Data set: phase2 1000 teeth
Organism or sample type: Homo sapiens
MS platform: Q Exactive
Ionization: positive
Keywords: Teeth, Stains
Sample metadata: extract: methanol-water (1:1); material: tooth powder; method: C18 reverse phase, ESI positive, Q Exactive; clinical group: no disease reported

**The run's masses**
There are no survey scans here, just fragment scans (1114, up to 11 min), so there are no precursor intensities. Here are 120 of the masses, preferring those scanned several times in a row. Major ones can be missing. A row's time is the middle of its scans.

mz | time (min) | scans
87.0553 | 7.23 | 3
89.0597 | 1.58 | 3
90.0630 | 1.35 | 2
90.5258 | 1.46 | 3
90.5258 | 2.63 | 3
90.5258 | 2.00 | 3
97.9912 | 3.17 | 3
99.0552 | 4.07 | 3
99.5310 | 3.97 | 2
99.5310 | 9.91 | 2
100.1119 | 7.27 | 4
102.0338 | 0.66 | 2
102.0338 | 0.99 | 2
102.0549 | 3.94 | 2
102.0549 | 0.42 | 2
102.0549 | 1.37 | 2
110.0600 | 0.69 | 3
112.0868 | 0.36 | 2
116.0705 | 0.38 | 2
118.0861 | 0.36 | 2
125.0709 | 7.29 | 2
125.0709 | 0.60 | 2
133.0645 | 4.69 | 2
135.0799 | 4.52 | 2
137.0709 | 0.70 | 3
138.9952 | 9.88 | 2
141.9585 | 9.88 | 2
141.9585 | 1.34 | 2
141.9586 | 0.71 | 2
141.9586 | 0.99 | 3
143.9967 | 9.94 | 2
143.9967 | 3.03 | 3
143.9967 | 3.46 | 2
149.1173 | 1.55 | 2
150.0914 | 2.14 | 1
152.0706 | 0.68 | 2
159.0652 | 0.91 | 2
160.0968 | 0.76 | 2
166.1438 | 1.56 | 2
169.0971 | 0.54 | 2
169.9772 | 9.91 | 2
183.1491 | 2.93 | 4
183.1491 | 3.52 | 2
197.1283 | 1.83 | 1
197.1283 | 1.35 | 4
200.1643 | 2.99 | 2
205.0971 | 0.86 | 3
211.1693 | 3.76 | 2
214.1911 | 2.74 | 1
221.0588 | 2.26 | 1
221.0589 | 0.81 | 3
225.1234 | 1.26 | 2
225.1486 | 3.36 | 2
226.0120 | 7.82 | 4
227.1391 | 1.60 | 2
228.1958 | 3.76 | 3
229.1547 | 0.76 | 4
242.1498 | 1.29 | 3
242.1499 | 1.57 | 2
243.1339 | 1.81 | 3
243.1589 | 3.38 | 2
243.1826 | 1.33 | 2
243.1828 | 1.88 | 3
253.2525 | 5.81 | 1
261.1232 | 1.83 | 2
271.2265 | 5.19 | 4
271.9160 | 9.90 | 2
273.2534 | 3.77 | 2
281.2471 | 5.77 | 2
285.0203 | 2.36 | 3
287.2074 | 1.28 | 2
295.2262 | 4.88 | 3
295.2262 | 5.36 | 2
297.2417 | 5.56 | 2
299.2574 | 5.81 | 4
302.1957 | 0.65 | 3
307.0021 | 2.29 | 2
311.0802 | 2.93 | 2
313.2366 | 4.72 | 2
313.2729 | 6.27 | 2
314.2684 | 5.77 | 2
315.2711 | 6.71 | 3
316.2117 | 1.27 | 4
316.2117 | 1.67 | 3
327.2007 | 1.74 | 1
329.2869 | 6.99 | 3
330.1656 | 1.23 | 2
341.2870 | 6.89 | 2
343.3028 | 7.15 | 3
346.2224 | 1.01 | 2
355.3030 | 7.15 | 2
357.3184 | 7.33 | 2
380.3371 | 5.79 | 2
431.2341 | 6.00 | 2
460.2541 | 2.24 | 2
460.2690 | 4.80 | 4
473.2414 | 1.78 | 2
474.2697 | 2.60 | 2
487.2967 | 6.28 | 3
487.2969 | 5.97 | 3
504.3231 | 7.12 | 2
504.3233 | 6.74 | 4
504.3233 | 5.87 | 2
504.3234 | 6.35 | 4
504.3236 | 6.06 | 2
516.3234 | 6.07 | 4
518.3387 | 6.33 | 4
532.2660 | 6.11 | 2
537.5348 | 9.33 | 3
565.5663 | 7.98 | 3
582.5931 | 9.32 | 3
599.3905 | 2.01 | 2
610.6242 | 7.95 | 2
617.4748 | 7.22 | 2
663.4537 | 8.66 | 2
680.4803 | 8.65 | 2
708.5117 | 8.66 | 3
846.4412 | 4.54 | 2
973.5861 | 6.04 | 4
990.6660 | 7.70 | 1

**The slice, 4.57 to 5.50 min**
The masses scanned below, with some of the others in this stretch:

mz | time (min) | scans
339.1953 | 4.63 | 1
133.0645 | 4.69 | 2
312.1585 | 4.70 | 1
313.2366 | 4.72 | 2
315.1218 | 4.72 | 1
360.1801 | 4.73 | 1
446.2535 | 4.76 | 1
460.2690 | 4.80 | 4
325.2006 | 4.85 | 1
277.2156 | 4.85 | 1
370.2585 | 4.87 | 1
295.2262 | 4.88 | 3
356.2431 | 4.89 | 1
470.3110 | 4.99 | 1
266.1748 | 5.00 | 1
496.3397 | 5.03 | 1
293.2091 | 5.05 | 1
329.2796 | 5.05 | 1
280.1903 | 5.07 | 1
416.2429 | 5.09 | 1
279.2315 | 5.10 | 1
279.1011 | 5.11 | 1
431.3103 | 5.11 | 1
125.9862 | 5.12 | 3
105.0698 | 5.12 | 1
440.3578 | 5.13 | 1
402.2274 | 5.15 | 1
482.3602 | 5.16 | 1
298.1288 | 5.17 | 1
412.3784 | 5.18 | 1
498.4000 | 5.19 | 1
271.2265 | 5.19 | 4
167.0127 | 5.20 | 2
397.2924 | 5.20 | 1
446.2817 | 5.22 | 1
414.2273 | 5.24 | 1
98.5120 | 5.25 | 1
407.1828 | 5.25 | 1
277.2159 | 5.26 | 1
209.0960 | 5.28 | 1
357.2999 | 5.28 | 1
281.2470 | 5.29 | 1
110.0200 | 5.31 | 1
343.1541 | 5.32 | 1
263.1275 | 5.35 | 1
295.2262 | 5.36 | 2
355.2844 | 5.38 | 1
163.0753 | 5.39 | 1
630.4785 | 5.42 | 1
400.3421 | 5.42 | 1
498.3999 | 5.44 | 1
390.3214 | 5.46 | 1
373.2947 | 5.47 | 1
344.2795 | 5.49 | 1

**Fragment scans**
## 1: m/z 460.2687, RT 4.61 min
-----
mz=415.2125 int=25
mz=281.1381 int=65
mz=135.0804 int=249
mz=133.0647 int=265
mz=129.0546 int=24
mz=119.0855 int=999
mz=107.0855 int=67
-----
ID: [M+Na]+ of C25H35N5O2; best candidate, uncertain: N=C(N)c1ccc(OCCCC2CCN(CCCOc3ccc(C(=N)N)cc3)CC2)cc1. A better scan would help confirm this. (p = 0.60).
Chance of each structure for C25H35N5O2 [M+Na]+:
- 0.60 N=C(N)c1ccc(OCCCC2CCN(CCCOc3ccc(C(=N)N)cc3)CC2)cc1
- 0.40 none of these
Peaks:
- m/z 281.1381 C14H18N4NaO+ (loss of C11H17NO)
- m/z 135.0804 C9H11O+
- m/z 133.0647 C9H9O+
- m/z 119.0855 C9H11+
- m/z 107.0855 C8H11+

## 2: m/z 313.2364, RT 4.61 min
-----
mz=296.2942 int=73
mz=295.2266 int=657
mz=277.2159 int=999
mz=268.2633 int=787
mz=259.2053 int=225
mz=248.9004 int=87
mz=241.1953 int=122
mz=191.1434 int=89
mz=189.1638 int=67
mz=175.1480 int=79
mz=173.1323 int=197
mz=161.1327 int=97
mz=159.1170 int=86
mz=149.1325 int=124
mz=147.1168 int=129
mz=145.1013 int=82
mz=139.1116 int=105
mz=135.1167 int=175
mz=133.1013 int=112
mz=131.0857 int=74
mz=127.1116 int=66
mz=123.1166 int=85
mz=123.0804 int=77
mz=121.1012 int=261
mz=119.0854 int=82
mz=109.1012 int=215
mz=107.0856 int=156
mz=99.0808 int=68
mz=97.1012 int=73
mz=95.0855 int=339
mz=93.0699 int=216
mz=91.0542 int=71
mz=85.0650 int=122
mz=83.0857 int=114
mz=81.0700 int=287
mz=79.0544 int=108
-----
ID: C18H33O4+; most likely C18H32O4 as [M+H]+. No structure assigned. (p = 0.76).
Peaks:
- m/z 295.2266 C18H31O3+ (loss of H2O)
- m/z 277.2159 C18H29O2+ (loss of 2 H2O)
- m/z 259.2053 C18H27O+ (loss of 3 H2O)
- m/z 241.1953 C18H25+
- m/z 161.1327 C12H17+
- m/z 159.1170 C12H15+
- m/z 149.1325 C11H17+ (loss of C7H16O4)
- m/z 147.1168 C11H15+
- m/z 145.1013 C11H13+
- m/z 139.1116 C9H15O+ (loss of C9H18O3)
- m/z 135.1167 C10H15+ (loss of C8H18O4)
- m/z 133.1013 C10H13+
- m/z 131.0857 C10H11+
- m/z 127.1116 C8H15O+ (loss of C10H18O3)
- m/z 123.1166 C9H15+ (loss of C9H18O4)
- m/z 123.0804 C8H11O+ (loss of C10H22O3)
- m/z 121.1012 C9H13+ (loss of C9H20O4)
- m/z 119.0854 C9H11+
- m/z 109.1012 C8H13+
- m/z 107.0856 C8H11+
- m/z 99.0808 C6H11O+
- m/z 97.1012 C7H13+
- m/z 95.0855 C7H11+
- m/z 93.0699 C7H9+
- m/z 91.0542 C7H7+
- m/z 85.0650 C5H9O+
- m/z 83.0857 C6H11+
- m/z 81.0700 C6H9+
- m/z 79.0544 C6H7+

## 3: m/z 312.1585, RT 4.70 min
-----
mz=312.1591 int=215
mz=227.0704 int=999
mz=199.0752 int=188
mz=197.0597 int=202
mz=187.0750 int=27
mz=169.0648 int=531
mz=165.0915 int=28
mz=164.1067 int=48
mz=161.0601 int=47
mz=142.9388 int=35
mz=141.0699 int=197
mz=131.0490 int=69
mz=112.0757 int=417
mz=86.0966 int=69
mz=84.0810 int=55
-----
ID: Likely Piperettine, O=C(C=CC=CC=Cc1ccc2c(c1)OCO2)N1CCCCC1 (C19H21NO3, [M+H]+). (p = 0.71). Class: Benzodioxoles.
Chance of each structure for C19H21NO3 [M+H]+:
- 0.71 Piperettine, O=C(C=CC=CC=Cc1ccc2c(c1)OCO2)N1CCCCC1
- 0.29 none of these
Peaks:
- m/z 312.1591 C19H22NO3+ precursor
- m/z 227.0704 C14H11O3+ (loss of C5H11N)
- m/z 199.0752 C13H11O2+ (loss of C6H11NO)
- m/z 197.0597 C13H9O2+ (loss of C6H13NO)
- m/z 169.0648 C12H9O+ (loss of C7H13NO2)
- m/z 164.1067 C10H14NO+ (loss of C9H8O2)
- m/z 161.0601 C10H9O2+ (loss of C9H13NO)
- m/z 141.0699 C11H9+ (loss of C8H13NO3)
- m/z 131.0490 C9H7O+ (loss of C10H15NO2)
- m/z 112.0757 C6H10NO+
- m/z 86.0966 C5H12N+
- m/z 84.0810 C5H10N+ tetrahydropyridinium (piperidine type)

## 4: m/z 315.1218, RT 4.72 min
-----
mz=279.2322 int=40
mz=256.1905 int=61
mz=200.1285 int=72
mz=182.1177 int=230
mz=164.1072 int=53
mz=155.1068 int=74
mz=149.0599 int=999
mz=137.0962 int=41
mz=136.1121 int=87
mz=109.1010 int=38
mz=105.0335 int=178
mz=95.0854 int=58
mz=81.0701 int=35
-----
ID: Likely Diethylene glycol dibenzoate, O=C(OCCOCCOC(=O)c1ccccc1)c1ccccc1 (C18H18O5, [M+H]+). (p = 0.84).
Chance of each structure for C18H18O5 [M+H]+:
- 0.84 Diethylene glycol dibenzoate, O=C(OCCOCCOC(=O)c1ccccc1)c1ccccc1
- 0.16 none of these
Peaks:
- m/z 149.0599 C9H9O2+ (loss of C9H10O3)
- m/z 137.0962 C9H13O+ (loss of C9H6O4)
- m/z 105.0335 C7H5O+ benzoyl
- m/z 95.0854 C7H11+

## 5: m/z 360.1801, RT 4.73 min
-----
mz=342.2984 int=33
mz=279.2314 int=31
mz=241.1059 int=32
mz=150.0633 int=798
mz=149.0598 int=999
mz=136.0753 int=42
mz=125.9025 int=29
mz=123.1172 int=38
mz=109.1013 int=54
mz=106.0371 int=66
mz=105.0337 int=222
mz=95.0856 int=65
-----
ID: Best ion formula, uncertain: C20H26NO5+. (p = 0.53).
Peaks:
- m/z 149.0598 C9H9O2+
- m/z 136.0753 C8H10NO+
- m/z 109.1013 C8H13+
- m/z 105.0337 C7H5O+
- m/z 95.0856 C7H11+

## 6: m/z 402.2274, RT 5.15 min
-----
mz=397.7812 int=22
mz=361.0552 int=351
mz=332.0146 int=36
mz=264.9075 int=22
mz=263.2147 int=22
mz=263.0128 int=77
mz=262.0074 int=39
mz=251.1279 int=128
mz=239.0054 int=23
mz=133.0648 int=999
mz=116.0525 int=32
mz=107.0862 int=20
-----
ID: C23H32NO5+; most likely C23H28O5 as [M+NH4]+. No structure assigned. (p = 0.93). Class: Benzene and substituted derivatives. A better scan would help confirm this.
Chance of each structure for C23H28O5 [M+NH4]+:
- 0.18 C=C(C)C(=O)OCCOc1ccc(C(C)(C)c2ccc(OCCO)cc2)cc1 (in silico)
- 0.82 none of these
Peaks:
- m/z 251.1279 C14H19O4+ (loss of C9H13NO)
- m/z 133.0648 C9H9O+

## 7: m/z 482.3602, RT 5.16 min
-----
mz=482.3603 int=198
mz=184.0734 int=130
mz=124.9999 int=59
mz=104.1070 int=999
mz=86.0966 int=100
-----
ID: Likely the lipid LPC O-16:0 (C24H52NO6P, [M+H]+). (p = 0.84).
Peaks:
- m/z 482.3603 C24H53NO6P+ precursor
- m/z 184.0734 C5H15NO4P+
- m/z 124.9999 C2H6O4P+
- m/z 104.1070 C5H14NO+
- m/z 86.0966 C5H12N+

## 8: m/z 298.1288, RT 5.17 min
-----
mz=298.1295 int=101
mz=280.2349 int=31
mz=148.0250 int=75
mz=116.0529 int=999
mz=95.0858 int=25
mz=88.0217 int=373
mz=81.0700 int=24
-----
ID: Best ion formula, uncertain: C15H24NOS2+. (p = 0.51).
Peaks:
- m/z 298.1295 C15H24NOS2+ precursor
- m/z 148.0250 C5H10NS2+ (loss of C10H14O)
- m/z 116.0529 C5H10NS+ (loss of C10H14OS)
- m/z 88.0217 C3H6NS+

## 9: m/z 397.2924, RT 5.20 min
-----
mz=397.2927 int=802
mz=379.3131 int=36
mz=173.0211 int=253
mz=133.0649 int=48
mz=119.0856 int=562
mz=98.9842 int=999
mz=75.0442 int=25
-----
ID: Best ion formula, uncertain: C21H42NaO5+. This ion alone may not settle the call. (p = 0.60).
Peaks:
- m/z 397.2927 C21H42NaO5+ precursor
- m/z 133.0649 C9H9O+
- m/z 119.0856 C9H11+

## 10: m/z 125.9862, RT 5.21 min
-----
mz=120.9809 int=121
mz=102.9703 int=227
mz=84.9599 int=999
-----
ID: Likely calcium adduct ion: CaC3H4NO2+. (p = 0.65)

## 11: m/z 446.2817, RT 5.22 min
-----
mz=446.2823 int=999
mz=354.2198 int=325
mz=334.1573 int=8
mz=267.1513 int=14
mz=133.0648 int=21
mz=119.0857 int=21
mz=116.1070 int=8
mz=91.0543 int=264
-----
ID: [M]+ of C27H41ClNO2; best candidate, uncertain: Strepthonium A, CC(C)(C)CC(C)(C)c1ccc(OCCOCC[N+](C)(C)Cc2ccccc2)c(Cl)c1. (p = 0.65).
Chance of each structure for C27H41ClNO2 [M]+:
- 0.65 Strepthonium A, CC(C)(C)CC(C)(C)c1ccc(OCCOCC[N+](C)(C)Cc2ccccc2)c(Cl)c1
- 0.35 none of these
Peaks:
- m/z 446.2823 C27H41ClNO2+ precursor
- m/z 354.2198 C20H33ClNO2+ (loss of C7H8)
- m/z 267.1513 C16H24ClO+ (loss of C11H17NO)
- m/z 133.0648 C9H9O+
- m/z 119.0857 C9H11+
- m/z 91.0543 C7H7+

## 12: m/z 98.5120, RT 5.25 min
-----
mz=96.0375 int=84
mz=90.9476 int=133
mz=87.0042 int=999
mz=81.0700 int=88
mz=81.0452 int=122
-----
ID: No formula scored well. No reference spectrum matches.

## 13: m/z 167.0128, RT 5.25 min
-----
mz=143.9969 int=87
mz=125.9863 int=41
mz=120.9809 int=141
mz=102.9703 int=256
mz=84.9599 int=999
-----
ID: Likely inorganic or metal-containing ion. (p = 0.80)

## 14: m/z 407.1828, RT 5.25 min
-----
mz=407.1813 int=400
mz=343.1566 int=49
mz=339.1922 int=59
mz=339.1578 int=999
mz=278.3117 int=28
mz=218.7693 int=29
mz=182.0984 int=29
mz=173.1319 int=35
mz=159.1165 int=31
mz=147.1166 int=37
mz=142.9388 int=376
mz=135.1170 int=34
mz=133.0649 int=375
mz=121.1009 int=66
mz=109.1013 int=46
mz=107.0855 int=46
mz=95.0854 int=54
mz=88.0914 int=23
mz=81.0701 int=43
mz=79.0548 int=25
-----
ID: Best ion formula, uncertain: C23H28NaO5+. (p = 0.74). Class: Benzene and substituted derivatives. A better scan would help confirm this.
Peaks:
- m/z 407.1813 C23H28NaO5+ precursor
- m/z 133.0649 C9H9O+
- m/z 121.1009 C9H13+
- m/z 109.1013 C8H13+
- m/z 107.0855 C8H11+
- m/z 95.0854 C7H11+
- m/z 81.0701 C6H9+

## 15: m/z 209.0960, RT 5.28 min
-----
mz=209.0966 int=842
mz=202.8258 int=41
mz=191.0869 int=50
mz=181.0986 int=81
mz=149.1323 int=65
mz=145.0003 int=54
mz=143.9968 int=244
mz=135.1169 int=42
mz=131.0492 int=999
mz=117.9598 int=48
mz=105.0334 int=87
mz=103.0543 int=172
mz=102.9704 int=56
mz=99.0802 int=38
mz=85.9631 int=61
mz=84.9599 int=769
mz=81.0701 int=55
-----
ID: [M+H]+ of C15H12O; best candidate, uncertain: Chalcone, O=C(C=Cc1ccccc1)c1ccccc1. (p = 0.58).
Chance of each structure for C15H12O [M+H]+:
- 0.58 Chalcone, O=C(C=Cc1ccccc1)c1ccccc1
- 0.05 3,3-diphenylprop-1-en-1-one, O=C=CC(c1ccccc1)c1ccccc1
- 0.37 none of these
Peaks:
- m/z 209.0966 C15H13O+ precursor
- m/z 131.0492 C9H7O+ (loss of C6H6)
- m/z 105.0334 C7H5O+ (loss of C8H8)
- m/z 103.0543 C8H7+ (loss of C7H6O)

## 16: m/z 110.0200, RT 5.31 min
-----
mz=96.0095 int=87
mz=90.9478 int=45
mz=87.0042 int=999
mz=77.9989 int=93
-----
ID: Likely inorganic or metal-containing ion. A better scan would help confirm this. (p = 0.90)

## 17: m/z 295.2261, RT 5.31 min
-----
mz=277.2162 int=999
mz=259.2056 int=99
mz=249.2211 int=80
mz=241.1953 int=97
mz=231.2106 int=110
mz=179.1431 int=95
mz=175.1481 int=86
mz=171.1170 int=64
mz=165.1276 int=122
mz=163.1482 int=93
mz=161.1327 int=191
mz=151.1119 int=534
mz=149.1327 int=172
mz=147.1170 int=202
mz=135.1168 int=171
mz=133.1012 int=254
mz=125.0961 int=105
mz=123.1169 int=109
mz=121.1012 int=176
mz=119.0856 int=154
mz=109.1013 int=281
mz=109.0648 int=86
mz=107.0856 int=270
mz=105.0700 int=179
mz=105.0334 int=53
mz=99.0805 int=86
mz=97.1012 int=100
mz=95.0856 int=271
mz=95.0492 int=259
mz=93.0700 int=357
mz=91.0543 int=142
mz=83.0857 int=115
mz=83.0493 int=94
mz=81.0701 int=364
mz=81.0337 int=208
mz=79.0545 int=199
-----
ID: A weak lead: FA 18:3;O, C18H30O3, [M+H]+. (p = 0.55).
Peaks:
- m/z 277.2162 C18H29O2+ (loss of H2O)
- m/z 259.2056 C18H27O+ (loss of 2 H2O)
- m/z 249.2211 C17H29O+ (loss of CH2O2)
- m/z 241.1953 C18H25+ (loss of 3 H2O)
- m/z 231.2106 C17H27+ (loss of CH2O2 + H2O)
- m/z 179.1431 C12H19O+ (loss of C6H12O2)
- m/z 175.1481 C13H19+ (loss of C5H12O3)
- m/z 165.1276 C11H17O+ (loss of C7H14O2)
- m/z 163.1482 C12H19+ (loss of C6H12O3)
- m/z 161.1327 C12H17+ (loss of C6H14O3)
- m/z 151.1119 C10H15O+ (loss of C8H16O2)
- m/z 149.1327 C11H17+ (loss of C7H14O3)
- m/z 147.1170 C11H15+ (loss of C7H16O3)
- m/z 135.1168 C10H15+ (loss of C8H16O3)
- m/z 133.1012 C10H13+ (loss of C8H18O3)
- m/z 125.0961 C8H13O+ (loss of C10H18O2)
- m/z 123.1169 C9H15+ (loss of C9H16O3)
- m/z 121.1012 C9H13+ (loss of C9H18O3)
- m/z 119.0856 C9H11+ (loss of C9H20O3)
- m/z 109.1013 C8H13+ (loss of C10H18O3)
- m/z 109.0648 C7H9O+ (loss of C11H22O2)
- m/z 107.0856 C8H11+ (loss of C10H20O3)
- m/z 105.0700 C8H9+ (loss of C10H22O3)
- m/z 105.0334 C7H5O+
- m/z 99.0805 C6H11O+ (loss of C12H20O2)
- m/z 97.1012 C7H13+ (loss of C11H18O3)
- m/z 95.0856 C7H11+
- m/z 95.0492 C6H7O+
- m/z 93.0700 C7H9+
- m/z 91.0543 C7H7+
- m/z 83.0857 C6H11+
- m/z 83.0493 C5H7O+
- m/z 81.0701 C6H9+
- m/z 81.0337 C5H5O+
- m/z 79.0545 C6H7+

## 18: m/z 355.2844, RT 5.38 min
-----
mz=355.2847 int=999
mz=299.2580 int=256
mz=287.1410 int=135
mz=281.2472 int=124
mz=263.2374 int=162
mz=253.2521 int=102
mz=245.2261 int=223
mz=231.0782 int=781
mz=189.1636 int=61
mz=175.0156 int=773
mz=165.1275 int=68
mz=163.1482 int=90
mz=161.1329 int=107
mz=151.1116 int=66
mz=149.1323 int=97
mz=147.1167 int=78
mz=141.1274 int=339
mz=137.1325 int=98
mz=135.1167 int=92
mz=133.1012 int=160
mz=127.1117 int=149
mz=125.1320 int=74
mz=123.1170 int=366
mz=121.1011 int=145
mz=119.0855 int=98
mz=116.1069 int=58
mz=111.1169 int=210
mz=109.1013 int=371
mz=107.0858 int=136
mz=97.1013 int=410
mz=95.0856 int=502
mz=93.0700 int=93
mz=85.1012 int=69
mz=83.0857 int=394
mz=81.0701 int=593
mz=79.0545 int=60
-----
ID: Best ion formula, uncertain: C21H39O4+. (p = 0.67).
Peaks:
- m/z 355.2847 C21H39O4+ precursor
- m/z 299.2580 C18H35O3+ (loss of C3H4O)
- m/z 281.2472 C18H33O2+ (loss of C3H6O2)
- m/z 263.2374 C18H31O+ (loss of C3H8O3)
- m/z 253.2521 C17H33O+ (loss of C4H6O3)
- m/z 245.2261 C18H29+
- m/z 189.1636 C14H21+
- m/z 165.1275 C11H17O+ (loss of C10H22O3)
- m/z 163.1482 C12H19+ (loss of C9H20O4)
- m/z 161.1329 C12H17+
- m/z 151.1116 C10H15O+
- m/z 149.1323 C11H17+
- m/z 147.1167 C11H15+
- m/z 141.1274 C9H17O+
- m/z 137.1325 C10H17+
- m/z 135.1167 C10H15+
- m/z 133.1012 C10H13+
- m/z 127.1117 C8H15O+
- m/z 125.1320 C9H17+
- m/z 123.1170 C9H15+
- m/z 121.1011 C9H13+
- m/z 119.0855 C9H11+
- m/z 111.1169 C8H15+
- m/z 109.1013 C8H13+
- m/z 107.0858 C8H11+
- m/z 97.1013 C7H13+
- m/z 95.0856 C7H11+
- m/z 93.0700 C7H9+
- m/z 85.1012 C6H13+
- m/z 83.0857 C6H11+
- m/z 81.0701 C6H9+
- m/z 79.0545 C6H7+

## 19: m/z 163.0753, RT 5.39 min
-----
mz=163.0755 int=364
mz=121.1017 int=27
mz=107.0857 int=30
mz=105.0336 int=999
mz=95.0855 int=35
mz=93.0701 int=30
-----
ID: C10H11O2+; most likely C10H10O2 as [M+H]+. No structure assigned. (p = 0.85).
Chance of each structure for C10H10O2 [M+H]+:
- 0.27 5-methylidene-4-oxatricyclo[5.2.1.02,6]dec-8-en-3-one, C=C1OC(=O)C2C3C=CC(C3)C12
- 0.14 Allyl benzoate, C=CCOC(=O)c1ccccc1
- 0.07 Benzoylacetone, CC(=O)CC(=O)c1ccccc1
- 0.52 none of these
Peaks:
- m/z 163.0755 C10H11O2+ precursor
- m/z 105.0336 C7H5O+ (loss of C3H6O)

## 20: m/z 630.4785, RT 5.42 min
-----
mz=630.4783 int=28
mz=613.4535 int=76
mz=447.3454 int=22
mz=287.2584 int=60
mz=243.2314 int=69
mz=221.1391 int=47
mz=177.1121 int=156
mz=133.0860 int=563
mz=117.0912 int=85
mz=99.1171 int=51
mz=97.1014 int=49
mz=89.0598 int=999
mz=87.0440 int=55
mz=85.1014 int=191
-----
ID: [M+NH4]+ of C31H64O11; a weak lead is CCCCCCCCCCCOCCOCCOCCOCCOCCOCCOCCOCCOCCOCCO or something close to it. (p = 0.58). Class: Organooxygen compounds.
Peaks:
- m/z 630.4783 C31H68NO11+ precursor
- m/z 613.4535 C31H65O11+ (loss of NH3)
- m/z 287.2584 C17H35O3+
- m/z 243.2314 C15H31O2+
- m/z 221.1391 C10H21O5+
- m/z 177.1121 C8H17O4+
- m/z 133.0860 C6H13O3+
- m/z 117.0912 C6H13O2+
- m/z 99.1171 C7H15+
- m/z 97.1014 C7H13+
- m/z 89.0598 C4H9O2+
- m/z 87.0440 C4H7O2+
- m/z 85.1014 C6H13+

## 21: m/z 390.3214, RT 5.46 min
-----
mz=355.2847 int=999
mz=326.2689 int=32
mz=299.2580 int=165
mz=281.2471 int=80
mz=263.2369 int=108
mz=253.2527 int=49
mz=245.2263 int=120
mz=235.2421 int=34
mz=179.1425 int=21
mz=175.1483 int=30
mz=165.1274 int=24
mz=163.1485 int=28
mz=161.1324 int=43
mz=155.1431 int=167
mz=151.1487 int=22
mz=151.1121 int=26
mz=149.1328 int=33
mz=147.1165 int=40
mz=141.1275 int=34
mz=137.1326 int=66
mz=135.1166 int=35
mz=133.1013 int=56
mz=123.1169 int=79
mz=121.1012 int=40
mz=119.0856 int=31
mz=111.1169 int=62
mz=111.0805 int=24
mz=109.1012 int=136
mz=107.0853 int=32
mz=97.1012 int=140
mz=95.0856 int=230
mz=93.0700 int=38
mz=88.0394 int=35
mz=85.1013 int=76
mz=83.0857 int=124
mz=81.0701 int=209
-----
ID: Likely the lipid MG 18:1;O (C21H40O5, [M+NH4]+). (p = 0.74).
Peaks:
- m/z 355.2847 C21H39O4+ (loss of H2O + NH3)
- m/z 299.2580 C18H35O3+ (loss of C3H9NO2)
- m/z 281.2471 C18H33O2+
- m/z 263.2369 C18H31O+
- m/z 253.2527 C17H33O+ (loss of C4H11NO4)
- m/z 245.2263 C18H29+
- m/z 161.1324 C12H17+
- m/z 155.1431 C10H19O+
- m/z 137.1326 C10H17+
- m/z 133.1013 C10H13+
- m/z 123.1169 C9H15+
- m/z 121.1012 C9H13+
- m/z 111.1169 C8H15+
- m/z 109.1012 C8H13+
- m/z 97.1012 C7H13+
- m/z 95.0856 C7H11+
- m/z 85.1013 C6H13+
- m/z 83.0857 C6H11+
- m/z 81.0701 C6H9+

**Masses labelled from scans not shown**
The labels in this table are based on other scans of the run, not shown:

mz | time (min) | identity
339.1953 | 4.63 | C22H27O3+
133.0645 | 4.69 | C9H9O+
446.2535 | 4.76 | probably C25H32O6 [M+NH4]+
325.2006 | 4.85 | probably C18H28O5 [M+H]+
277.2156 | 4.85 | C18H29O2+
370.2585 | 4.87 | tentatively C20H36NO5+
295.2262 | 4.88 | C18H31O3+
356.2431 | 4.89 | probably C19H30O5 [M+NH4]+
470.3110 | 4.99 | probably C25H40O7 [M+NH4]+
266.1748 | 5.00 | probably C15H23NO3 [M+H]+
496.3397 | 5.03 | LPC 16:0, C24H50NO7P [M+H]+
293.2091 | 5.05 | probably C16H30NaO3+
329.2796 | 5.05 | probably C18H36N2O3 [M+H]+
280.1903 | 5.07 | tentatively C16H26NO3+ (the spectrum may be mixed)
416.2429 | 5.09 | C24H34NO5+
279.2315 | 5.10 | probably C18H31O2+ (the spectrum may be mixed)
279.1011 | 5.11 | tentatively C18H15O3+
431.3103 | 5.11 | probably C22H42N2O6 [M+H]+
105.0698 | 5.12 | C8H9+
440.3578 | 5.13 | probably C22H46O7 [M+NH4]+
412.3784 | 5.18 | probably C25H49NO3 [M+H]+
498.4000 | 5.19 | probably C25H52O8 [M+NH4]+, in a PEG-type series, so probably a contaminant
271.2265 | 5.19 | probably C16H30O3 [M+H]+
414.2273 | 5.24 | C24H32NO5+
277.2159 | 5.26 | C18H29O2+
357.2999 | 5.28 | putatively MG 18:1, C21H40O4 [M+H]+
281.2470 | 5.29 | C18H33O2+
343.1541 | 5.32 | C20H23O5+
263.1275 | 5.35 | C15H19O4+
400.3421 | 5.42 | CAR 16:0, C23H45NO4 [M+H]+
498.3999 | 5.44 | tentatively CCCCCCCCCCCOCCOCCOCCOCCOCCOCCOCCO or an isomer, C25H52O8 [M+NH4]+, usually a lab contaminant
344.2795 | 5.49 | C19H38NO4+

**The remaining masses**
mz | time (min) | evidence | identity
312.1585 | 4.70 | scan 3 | likely Piperettine, C19H21NO3 [M+H]+
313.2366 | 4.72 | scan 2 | probably C18H32O4 [M+H]+
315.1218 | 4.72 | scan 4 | likely Diethylene glycol dibenzoate, C18H18O5 [M+H]+, usually a lab contaminant
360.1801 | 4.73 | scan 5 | tentatively C20H26NO5+
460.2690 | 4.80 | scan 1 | tentatively N=C(N)c1ccc(OCCCC2CCN(CCCOc3ccc(C(=N)N)cc3)CC2)cc1, C25H35N5O2 [M+Na]+
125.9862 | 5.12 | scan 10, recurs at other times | probably a calcium adduct ion (perhaps background, or a peak's tail)
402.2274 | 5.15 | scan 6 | probably C23H28O5 [M+NH4]+
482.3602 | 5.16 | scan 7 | likely LPC O-16:0, C24H52NO6P [M+H]+
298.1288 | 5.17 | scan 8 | tentatively C15H24NOS2+
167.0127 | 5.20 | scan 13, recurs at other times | probably an inorganic or metal-containing ion (perhaps background, or a peak's tail)
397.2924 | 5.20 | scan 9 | tentatively C21H42NaO5+
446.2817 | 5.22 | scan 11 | tentatively Strepthonium A, C27H41ClNO2 [M]+
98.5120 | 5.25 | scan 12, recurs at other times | no label (perhaps background, or a peak's tail)
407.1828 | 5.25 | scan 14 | tentatively C23H28NaO5+
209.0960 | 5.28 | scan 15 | tentatively Chalcone, C15H12O [M+H]+
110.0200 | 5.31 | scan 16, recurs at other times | probably an inorganic or metal-containing ion (perhaps background, or a peak's tail)
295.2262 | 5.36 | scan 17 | tentatively FA 18:3;O, C18H30O3 [M+H]+
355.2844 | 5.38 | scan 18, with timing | probably [M+H-H2O]+ of the molecule that gives 390.3214 (likely MG 18:1;O)
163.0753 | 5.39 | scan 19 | probably C10H10O2 [M+H]+
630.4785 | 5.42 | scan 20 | tentatively CCCCCCCCCCCOCCOCCOCCOCCOCCOCCOCCOCCOCCOCCO or an isomer, C31H64O11 [M+NH4]+, usually a lab contaminant
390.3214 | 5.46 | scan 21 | likely MG 18:1;O, C21H40O5 [M+NH4]+
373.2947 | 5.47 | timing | probably [M+H]+ of the molecule that gives 390.3214 (likely MG 18:1;O)

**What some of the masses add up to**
- At 5.46 min, 3 masses probably come from one molecule, likely MG 18:1;O (C21H40O5): 390.3214 [M+NH4]+, 373.2947 [M+H]+ and 355.2844 [M+H-H2O]+.